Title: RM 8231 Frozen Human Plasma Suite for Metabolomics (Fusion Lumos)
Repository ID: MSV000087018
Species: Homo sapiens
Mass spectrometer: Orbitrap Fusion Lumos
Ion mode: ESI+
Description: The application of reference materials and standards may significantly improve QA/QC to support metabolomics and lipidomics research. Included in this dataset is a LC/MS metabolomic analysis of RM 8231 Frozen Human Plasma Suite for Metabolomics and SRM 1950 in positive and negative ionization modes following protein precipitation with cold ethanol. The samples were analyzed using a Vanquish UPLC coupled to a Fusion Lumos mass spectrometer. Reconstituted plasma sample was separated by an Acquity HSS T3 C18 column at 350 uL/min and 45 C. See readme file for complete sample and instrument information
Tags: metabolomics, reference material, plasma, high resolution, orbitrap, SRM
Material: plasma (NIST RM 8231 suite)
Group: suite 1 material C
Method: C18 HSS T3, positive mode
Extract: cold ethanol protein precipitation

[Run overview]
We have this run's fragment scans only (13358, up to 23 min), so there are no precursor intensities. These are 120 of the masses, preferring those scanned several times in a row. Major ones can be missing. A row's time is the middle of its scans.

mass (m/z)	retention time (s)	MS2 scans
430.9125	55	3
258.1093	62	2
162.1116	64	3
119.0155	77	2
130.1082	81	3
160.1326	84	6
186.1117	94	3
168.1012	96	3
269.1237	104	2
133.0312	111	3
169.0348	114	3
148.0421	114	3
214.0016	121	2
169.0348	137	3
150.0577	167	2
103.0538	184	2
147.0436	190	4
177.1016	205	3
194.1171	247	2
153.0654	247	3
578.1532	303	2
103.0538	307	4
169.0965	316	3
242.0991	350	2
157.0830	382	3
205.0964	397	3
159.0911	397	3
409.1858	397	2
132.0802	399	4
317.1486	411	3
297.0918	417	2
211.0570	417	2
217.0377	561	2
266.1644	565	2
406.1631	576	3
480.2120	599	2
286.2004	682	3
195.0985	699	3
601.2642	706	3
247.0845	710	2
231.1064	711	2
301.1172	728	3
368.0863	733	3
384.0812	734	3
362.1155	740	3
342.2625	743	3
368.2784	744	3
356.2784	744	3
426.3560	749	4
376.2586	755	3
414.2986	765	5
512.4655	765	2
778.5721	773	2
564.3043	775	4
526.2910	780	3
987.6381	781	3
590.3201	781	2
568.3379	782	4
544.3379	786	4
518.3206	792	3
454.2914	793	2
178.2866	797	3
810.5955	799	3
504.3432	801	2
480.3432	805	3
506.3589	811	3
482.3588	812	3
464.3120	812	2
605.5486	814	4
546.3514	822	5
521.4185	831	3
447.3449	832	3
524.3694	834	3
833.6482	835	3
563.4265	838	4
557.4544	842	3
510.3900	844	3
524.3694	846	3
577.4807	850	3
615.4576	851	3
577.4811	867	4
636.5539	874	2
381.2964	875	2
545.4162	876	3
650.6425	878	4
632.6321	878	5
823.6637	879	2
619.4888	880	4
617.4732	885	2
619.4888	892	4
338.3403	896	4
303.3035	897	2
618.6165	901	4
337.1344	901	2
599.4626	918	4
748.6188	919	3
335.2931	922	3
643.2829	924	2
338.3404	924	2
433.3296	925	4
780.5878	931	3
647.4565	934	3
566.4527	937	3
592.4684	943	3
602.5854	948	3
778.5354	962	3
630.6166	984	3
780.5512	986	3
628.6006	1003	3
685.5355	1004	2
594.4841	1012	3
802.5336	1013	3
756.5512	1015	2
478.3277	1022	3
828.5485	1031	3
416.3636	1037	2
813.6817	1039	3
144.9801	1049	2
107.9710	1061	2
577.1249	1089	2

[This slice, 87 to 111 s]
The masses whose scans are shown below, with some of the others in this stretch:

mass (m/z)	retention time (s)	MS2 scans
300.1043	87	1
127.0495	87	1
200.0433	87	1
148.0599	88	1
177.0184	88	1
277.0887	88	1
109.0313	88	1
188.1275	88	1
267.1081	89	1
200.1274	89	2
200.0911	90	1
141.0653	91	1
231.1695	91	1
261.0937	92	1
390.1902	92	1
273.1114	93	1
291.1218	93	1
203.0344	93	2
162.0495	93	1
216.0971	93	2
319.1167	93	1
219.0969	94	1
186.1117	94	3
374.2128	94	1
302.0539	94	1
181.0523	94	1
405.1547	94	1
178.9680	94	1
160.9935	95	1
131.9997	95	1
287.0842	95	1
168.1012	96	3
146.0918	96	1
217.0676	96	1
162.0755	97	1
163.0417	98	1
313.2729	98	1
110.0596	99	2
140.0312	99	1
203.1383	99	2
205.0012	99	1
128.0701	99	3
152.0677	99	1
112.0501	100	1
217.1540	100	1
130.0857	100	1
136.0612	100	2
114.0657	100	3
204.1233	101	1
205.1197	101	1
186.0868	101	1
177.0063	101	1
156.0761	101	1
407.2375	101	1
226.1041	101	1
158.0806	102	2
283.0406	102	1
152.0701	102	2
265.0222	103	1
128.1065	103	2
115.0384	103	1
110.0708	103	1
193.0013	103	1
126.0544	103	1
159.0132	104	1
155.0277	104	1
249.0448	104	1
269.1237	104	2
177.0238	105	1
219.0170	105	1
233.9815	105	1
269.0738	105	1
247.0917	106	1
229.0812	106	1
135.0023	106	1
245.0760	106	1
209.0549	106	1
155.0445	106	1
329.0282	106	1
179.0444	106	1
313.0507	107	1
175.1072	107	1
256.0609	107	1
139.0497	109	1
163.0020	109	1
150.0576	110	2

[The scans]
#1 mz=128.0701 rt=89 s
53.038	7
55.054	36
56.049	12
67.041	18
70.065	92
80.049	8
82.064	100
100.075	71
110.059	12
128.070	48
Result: The ion is C6H10NO2+.
Peak assignments: 53.038 C4H5+ loss of C2H5NO2; 55.054 C4H7+ loss of C2H3NO2; 56.049 C3H6N+ loss of C3H4O2; 70.065 C4H8N+ loss of C2H2O2; 80.049 C5H6N+ loss of CH4O2; 82.064 C5H8N+ loss of CH2O2; 100.075 C5H10NO+ loss of CO; 110.059 C6H8NO+ loss of H2O; 128.070 C6H10NO2+ (precursor)

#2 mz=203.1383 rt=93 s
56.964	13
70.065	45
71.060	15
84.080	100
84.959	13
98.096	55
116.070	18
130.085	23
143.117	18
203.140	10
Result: Likely formula C9H18N2O3 ([M+H]+, ion C9H19N2O3+).
Possible structures for C9H18N2O3 [M+H]+ (probability): N2-acetyl,N6-methyllysine, CNCCCCC(NC(C)=O)C(=O)O, p=0.41; none of these, p=0.59
Peak assignments: 70.065 C4H8N+; 71.060 C3H7N2+; 84.080 C5H10N+; 98.096 C6H12N+; 116.070 C5H10NO2+ loss of C4H9NO; 130.085 C6H12NO2+ loss of C3H7NO; 143.117 C7H15N2O+ loss of C2H4O2; 203.140 C9H19N2O3+ (precursor)

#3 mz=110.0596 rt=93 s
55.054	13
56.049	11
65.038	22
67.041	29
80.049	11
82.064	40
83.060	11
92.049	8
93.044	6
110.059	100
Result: The ion is C6H8NO+.
Peak assignments: 55.054 C4H7+ loss of C2HNO; 56.049 C3H6N+ loss of C3H2O; 65.038 C5H5+ loss of CH3NO; 80.049 C5H6N+ loss of CH2O; 82.064 C5H8N+ loss of CO; 92.049 C6H6N+ loss of H2O; 110.059 C6H8NO+ (precursor)

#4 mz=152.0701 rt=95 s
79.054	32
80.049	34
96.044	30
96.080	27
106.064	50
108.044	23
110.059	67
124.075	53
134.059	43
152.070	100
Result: The ion is C8H10NO2+.
Peak assignments: 79.054 C6H7+ loss of C2H3NO2; 80.049 C5H6N+ loss of C3H4O2; 96.044 C5H6NO+ loss of C3H4O; 96.080 C6H10N+ loss of C2O2; 106.064 C7H8N+ loss of CH2O2; 108.044 C6H6NO+ loss of C2H4O; 110.059 C6H8NO+ loss of C2H2O; 124.075 C7H10NO+ loss of CO; 134.059 C8H8NO+ loss of H2O; 152.070 C8H10NO2+ (precursor)

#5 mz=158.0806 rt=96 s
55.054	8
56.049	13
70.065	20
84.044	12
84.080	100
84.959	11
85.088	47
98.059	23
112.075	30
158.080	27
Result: The ion is C7H12NO3+.
Peak assignments: 55.054 C4H7+; 56.049 C3H6N+; 70.065 C4H8N+ loss of C3H4O3; 84.044 C4H6NO+ loss of C3H6O2; 84.080 C5H10N+ loss of C2H2O3; 98.059 C5H8NO+ loss of C2H4O2; 112.075 C6H10NO+ loss of CH2O2; 158.080 C7H12NO3+ (precursor)

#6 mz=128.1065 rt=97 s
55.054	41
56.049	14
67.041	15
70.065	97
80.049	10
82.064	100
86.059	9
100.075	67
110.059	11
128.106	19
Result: The ion is C7H14NO+.
Peak assignments: 55.054 C4H7+ loss of C3H7NO; 56.049 C3H6N+ loss of C4H8O; 70.065 C4H8N+ loss of C3H6O; 80.049 C5H6N+; 82.064 C5H8N+ loss of C2H6O; 86.059 C4H8NO+ loss of C3H6; 100.075 C5H10NO+ loss of C2H4; 128.106 C7H14NO+ (precursor)

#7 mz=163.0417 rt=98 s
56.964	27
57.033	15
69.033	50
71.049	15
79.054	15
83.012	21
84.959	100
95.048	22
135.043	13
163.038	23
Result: Tentative composition C6H11O3S+. This ion alone may not settle the call.

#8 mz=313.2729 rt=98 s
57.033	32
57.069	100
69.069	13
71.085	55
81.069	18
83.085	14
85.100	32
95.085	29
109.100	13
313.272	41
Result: Lipid MG 16:0 (C19H38O4, [M+H-H2O]+); chains and positions are not fixed.
Peak assignments: 57.033 C3H5O+; 57.069 C4H9+; 69.069 C5H9+; 71.085 C5H11+; 81.069 C6H9+; 83.085 C6H11+; 85.100 C6H13+; 95.085 C7H11+; 109.100 C8H13+; 313.272 C19H37O3+ (precursor)

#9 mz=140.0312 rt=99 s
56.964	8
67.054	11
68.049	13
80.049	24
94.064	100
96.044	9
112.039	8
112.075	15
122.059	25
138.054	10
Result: Tentative composition C6H6NO3+. Much of the strong signal is not assigned to this ion.

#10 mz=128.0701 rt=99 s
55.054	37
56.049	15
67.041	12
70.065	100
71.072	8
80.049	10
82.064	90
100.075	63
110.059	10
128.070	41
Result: The ion is C6H10NO2+.
Peak assignments: 55.054 C4H7+ loss of C2H3NO2; 56.049 C3H6N+ loss of C3H4O2; 70.065 C4H8N+ loss of C2H2O2; 80.049 C5H6N+ loss of CH4O2; 82.064 C5H8N+ loss of CH2O2; 100.075 C5H10NO+ loss of CO; 110.059 C6H8NO+ loss of H2O; 128.070 C6H10NO2+ (precursor)

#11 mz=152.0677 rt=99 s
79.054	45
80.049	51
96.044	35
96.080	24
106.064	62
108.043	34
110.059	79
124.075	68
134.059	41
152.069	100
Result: Likely formula C6H11NO2 ([M+Na]+, ion C6H11NNaO2+). This ion alone may not settle the call.
Peak assignments: 79.054 C6H7+; 80.049 C5H6N+; 96.044 C5H6NO+; 110.059 C6H8NO+

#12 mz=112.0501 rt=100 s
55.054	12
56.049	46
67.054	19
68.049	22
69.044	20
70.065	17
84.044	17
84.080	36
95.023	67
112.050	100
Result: Tentatively Cytosine, N=c1ccnc(O)[nH]1 or a related isomer (C4H5N3O, [M+H]+).

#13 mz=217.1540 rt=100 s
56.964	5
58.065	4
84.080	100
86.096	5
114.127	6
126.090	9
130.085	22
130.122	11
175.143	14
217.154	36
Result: Tentatively N2-acetyl,N6,N6-dimethyllysine, CC(=O)NC(CCCCN(C)C)C(=O)O (C10H20N2O3, [M+H]+). Class: Carboxylic acids and derivatives.
Possible structures for C10H20N2O3 [M+H]+ (probability): N2-acetyl,N6,N6-dimethyllysine, CC(=O)NC(CCCCN(C)C)C(=O)O, p=0.69; none of these, p=0.31
Peak assignments: 84.080 C5H10N+; 86.096 C5H12N+; 114.127 C7H16N+; 126.090 C7H12NO+ loss of C3H9NO2; 130.085 C6H12NO2+ loss of C4H9NO; 130.122 C7H16NO+ loss of C3H5NO2; 175.143 C8H19N2O2+ loss of C2H2O; 217.154 C10H21N2O3+ (precursor)

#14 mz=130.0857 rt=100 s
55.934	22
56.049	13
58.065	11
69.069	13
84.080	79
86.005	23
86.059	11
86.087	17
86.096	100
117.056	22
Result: The ion is C6H12NO2+. Possibly formed in the source.
Peak assignments: 56.049 C3H6N+ loss of C3H6O2; 58.065 C3H8N+ loss of C3H4O2; 69.069 C5H9+ loss of CH3NO2; 84.080 C5H10N+ loss of CH2O2; 86.059 C4H8NO+ loss of C2H4O; 86.096 C5H12N+ loss of CO2

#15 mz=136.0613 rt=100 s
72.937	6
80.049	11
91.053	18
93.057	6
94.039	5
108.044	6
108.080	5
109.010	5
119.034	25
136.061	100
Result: The ion is C5H6N5+.

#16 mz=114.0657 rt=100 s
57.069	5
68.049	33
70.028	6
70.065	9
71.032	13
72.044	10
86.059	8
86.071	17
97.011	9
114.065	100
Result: Likely formula C4H7N3O ([M+H]+, ion C4H8N3O+).

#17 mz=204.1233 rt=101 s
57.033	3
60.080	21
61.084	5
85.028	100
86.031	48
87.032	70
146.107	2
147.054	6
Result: The ion is C9H18NO4+.
Peak assignments: 60.080 C3H10N+; 85.028 C4H5O2+

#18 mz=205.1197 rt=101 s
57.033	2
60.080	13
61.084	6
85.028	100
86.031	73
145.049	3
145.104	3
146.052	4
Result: Small ions: 85.028 C4H5O2+, 60.080 C3H10N+. No confident formula. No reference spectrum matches.

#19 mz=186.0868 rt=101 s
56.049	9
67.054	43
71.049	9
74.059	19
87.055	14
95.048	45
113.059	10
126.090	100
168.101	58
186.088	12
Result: Tentative composition C7H12N3O3+. This spectrum alone may not be enough to confirm it.

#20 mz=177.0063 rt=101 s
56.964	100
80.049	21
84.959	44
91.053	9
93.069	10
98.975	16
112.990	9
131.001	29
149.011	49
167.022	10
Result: Probably not a sample metabolite as such: calcium adduct ion, CaC4H9O5+.

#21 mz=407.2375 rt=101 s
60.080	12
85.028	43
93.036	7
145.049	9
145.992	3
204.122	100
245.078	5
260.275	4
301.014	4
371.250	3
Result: The ion is C18H35N2O8+.
Peak assignments: 60.080 C3H10N+; 85.028 C4H5O2+; 145.049 C6H9O4+; 204.122 C9H18NO4+

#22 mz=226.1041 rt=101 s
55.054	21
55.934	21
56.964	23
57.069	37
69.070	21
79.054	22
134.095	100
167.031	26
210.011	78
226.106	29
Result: Tentative composition C9H17NNaO4+. This ion alone may not settle the call.
Peak assignments: 55.054 C4H7+; 57.069 C4H9+; 69.070 C5H9+; 79.054 C6H7+; 134.095 C9H12N+; 167.031 C6H8NaO4+ loss of C3H9N

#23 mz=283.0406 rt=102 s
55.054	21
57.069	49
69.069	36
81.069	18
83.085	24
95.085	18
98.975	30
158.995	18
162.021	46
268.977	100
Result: The ion is C8H15N2O5S2+.
Peak assignments: 55.054 C4H7+; 57.069 C4H9+; 69.069 C5H9+; 81.069 C6H9+; 83.085 C6H11+; 95.085 C7H11+; 98.975 H3O4S+; 162.021 C5H8NO3S+

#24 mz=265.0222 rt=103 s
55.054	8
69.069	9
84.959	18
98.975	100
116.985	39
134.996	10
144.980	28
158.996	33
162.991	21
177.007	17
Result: Probably not a sample metabolite as such: calcium adduct ion, CaC7H13O8+. This scan alone may not settle the call.

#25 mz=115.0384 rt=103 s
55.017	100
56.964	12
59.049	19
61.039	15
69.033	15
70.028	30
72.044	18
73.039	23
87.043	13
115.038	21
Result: Likely formula C5H6O3 ([M+H]+, ion C5H7O3+).
Possible structures for C5H6O3 [M+H]+ (probability): glutaric anhydride, O=C1CCCC(=O)O1, p=0.08; 5H-1,4-dioxepin-3-one, O=C1COC=CCO1, p=0.04; 2,7-dioxabicyclo[4.1.0]heptan-3-one, O=C1CCC2OC2O1, p=0.04; oxane-2,5-dione, O=C1CCC(=O)OC1, p=0.03; none of these, p=0.81
Peak assignments: 55.017 C3H3O+ loss of C2H4O2; 59.049 C3H7O+ loss of C2O2; 69.033 C4H5O+ loss of CH2O2; 87.043 C4H7O2+ loss of CO; 115.038 C5H7O3+ (precursor)

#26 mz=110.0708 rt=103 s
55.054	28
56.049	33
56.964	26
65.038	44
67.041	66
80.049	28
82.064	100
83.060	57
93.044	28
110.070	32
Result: The ion is C5H8N3+. Possibly formed in the source.

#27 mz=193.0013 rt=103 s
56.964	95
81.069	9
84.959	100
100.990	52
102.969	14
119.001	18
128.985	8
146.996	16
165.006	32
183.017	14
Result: Probably not a sample metabolite as such: calcium adduct ion, CaC4H9O6+.

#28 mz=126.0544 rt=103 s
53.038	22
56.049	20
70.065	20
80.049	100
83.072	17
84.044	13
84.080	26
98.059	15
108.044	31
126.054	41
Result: The ion is C6H8NO2+.
Peak assignments: 53.038 C4H5+ loss of C2H3NO2; 56.049 C3H6N+ loss of C3H2O2; 70.065 C4H8N+ loss of C2O2; 80.049 C5H6N+ loss of CH2O2; 84.044 C4H6NO+ loss of C2H2O; 98.059 C5H8NO+ loss of CO; 108.044 C6H6NO+ loss of H2O; 126.054 C6H8NO2+ (precursor)

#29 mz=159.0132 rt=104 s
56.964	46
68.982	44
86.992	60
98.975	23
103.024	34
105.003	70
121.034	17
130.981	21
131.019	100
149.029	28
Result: Probably not a sample metabolite as such: magnesium adduct ion, MgC4H7O5+.

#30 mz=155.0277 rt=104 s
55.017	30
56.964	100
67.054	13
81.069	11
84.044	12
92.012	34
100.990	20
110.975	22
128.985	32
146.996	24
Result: Small ions: 67.054 C5H7+, 55.017 C3H3O+. No confident formula. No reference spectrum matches.

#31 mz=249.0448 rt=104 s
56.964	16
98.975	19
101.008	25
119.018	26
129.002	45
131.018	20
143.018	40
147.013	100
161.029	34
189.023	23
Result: Neutral losses: C2H4O2 to 189.023. No confident formula. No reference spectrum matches.

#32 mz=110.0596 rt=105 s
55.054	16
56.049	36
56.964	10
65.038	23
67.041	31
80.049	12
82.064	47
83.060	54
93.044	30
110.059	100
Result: Likely formula C6H7NO ([M+H]+, ion C6H8NO+).
Peak assignments: 55.054 C4H7+ loss of C2HNO; 56.049 C3H6N+ loss of C3H2O; 65.038 C5H5+ loss of CH3NO; 80.049 C5H6N+ loss of CH2O; 82.064 C5H8N+ loss of CO; 110.059 C6H8NO+ (precursor)

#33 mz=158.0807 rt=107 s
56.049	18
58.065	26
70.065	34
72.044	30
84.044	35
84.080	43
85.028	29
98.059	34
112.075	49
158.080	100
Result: The ion is C7H12NO3+.
Peak assignments: 56.049 C3H6N+; 58.065 C3H8N+; 70.065 C4H8N+ loss of C3H4O3; 72.044 C3H6NO+ loss of C4H6O2; 84.044 C4H6NO+ loss of C3H6O2; 84.080 C5H10N+ loss of C2H2O3; 85.028 C4H5O2+ loss of C3H7NO; 98.059 C5H8NO+ loss of C2H4O2; 112.075 C6H10NO+ loss of CH2O2; 158.080 C7H12NO3+ (precursor)

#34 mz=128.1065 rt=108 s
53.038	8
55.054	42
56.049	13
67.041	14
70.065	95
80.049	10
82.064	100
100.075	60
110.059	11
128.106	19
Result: The ion is C7H14NO+.
Peak assignments: 53.038 C4H5+ loss of C3H9NO; 55.054 C4H7+ loss of C3H7NO; 56.049 C3H6N+ loss of C4H8O; 70.065 C4H8N+ loss of C3H6O; 80.049 C5H6N+; 82.064 C5H8N+ loss of C2H6O; 100.075 C5H10NO+ loss of C2H4; 128.106 C7H14NO+ (precursor)

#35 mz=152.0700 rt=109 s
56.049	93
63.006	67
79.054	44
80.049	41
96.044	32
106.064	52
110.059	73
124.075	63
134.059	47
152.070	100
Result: The ion is C8H10NO2+.
Peak assignments: 56.049 C3H6N+ loss of C5H4O2; 79.054 C6H7+ loss of C2H3NO2; 80.049 C5H6N+ loss of C3H4O2; 96.044 C5H6NO+ loss of C3H4O; 106.064 C7H8N+ loss of CH2O2; 110.059 C6H8NO+ loss of C2H2O; 124.075 C7H10NO+ loss of CO; 134.059 C8H8NO+ loss of H2O; 152.070 C8H10NO2+ (precursor)

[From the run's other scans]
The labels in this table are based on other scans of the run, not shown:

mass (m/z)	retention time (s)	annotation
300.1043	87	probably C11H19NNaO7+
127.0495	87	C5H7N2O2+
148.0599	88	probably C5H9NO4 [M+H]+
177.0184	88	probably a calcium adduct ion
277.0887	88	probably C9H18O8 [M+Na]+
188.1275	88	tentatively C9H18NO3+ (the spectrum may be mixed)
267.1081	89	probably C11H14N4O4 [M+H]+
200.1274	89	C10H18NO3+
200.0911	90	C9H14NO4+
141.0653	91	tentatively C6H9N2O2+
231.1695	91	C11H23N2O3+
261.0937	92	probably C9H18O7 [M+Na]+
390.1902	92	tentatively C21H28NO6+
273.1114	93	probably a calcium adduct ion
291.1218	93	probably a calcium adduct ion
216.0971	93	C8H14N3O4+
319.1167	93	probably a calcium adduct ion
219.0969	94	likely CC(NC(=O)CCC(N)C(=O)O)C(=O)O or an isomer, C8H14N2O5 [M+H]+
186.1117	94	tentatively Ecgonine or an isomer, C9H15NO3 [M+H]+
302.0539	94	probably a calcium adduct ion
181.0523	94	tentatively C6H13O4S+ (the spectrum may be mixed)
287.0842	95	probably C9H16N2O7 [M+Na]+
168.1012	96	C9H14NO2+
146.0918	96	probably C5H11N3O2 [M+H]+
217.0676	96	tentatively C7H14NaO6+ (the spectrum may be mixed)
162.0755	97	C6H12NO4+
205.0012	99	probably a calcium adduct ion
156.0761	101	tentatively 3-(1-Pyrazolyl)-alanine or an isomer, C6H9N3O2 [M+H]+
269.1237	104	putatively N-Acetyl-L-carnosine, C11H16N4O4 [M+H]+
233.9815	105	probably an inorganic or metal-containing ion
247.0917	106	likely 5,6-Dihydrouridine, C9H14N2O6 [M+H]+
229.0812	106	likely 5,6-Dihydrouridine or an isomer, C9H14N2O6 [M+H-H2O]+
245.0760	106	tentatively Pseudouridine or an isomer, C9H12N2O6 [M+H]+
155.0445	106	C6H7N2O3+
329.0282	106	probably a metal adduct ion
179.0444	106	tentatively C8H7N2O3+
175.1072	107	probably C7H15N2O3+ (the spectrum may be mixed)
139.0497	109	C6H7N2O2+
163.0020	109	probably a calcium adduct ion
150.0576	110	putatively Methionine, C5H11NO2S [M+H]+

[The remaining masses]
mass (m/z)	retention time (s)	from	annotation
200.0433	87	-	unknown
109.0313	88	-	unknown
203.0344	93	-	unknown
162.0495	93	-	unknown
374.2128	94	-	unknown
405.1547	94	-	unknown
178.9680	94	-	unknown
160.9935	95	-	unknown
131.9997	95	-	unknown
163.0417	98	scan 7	tentatively C6H11O3S+
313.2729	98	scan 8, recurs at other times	MG 16:0, C19H38O4 [M+H-H2O]+ (perhaps background, or a peak's tail)
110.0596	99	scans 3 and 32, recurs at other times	probably C6H7NO [M+H]+ (perhaps background, or a peak's tail)
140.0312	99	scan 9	tentatively C6H6NO3+ (the spectrum may be mixed)
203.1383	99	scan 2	probably C9H18N2O3 [M+H]+
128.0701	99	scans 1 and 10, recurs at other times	C6H10NO2+ (perhaps background, or a peak's tail)
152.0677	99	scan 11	probably C6H11NO2 [M+Na]+
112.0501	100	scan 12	tentatively Cytosine or an isomer, C4H5N3O [M+H]+
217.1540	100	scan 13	tentatively N2-acetyl,N6,N6-dimethyllysine, C10H20N2O3 [M+H]+
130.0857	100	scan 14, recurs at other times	C6H12NO2+ (perhaps background, or a peak's tail)
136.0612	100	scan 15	probably C5H6N5+
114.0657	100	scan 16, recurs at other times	probably C4H7N3O [M+H]+ (perhaps background, or a peak's tail)
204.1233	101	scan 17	C9H18NO4+
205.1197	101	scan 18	unknown
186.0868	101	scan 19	tentatively C7H12N3O3+
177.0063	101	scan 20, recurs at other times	probably a calcium adduct ion (perhaps background, or a peak's tail)
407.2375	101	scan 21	C18H35N2O8+
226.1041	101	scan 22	tentatively C9H17NNaO4+
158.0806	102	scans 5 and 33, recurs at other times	C7H12NO3+ (perhaps background, or a peak's tail)
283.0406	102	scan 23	C8H15N2O5S2+
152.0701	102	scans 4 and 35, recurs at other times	C8H10NO2+ (perhaps background, or a peak's tail)
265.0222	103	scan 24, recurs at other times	probably a calcium adduct ion (perhaps background, or a peak's tail)
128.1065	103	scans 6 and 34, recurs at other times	C7H14NO+ (perhaps background, or a peak's tail)
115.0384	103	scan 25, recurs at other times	probably C5H6O3 [M+H]+ (perhaps background, or a peak's tail)
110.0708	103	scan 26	probably C5H8N3+
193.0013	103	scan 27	probably a calcium adduct ion
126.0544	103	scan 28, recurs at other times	C6H8NO2+ (perhaps background, or a peak's tail)
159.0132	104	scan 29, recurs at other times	probably a magnesium adduct ion (perhaps background, or a peak's tail)
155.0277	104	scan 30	unknown
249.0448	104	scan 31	unknown
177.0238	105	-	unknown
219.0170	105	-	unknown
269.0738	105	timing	probably [M+Na]+ of the molecule that gives 247.0917 (likely 5,6-Dihydrouridine)
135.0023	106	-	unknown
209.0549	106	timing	probably [M+H-2H2O]+ of the molecule that gives 245.0760 (tentatively Pseudouridine or an isomer)
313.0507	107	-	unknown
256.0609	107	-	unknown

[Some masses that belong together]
- At 106 s, 2 masses probably come from one molecule, likely 5,6-Dihydrouridine (C9H14N2O6): 247.0917 [M+H]+ and 269.0738 [M+Na]+.
- At 106 s, 2 masses probably come from one molecule, tentatively Pseudouridine or an isomer (C9H12N2O6): 245.0760 [M+H]+ and 209.0549 [M+H-2H2O]+.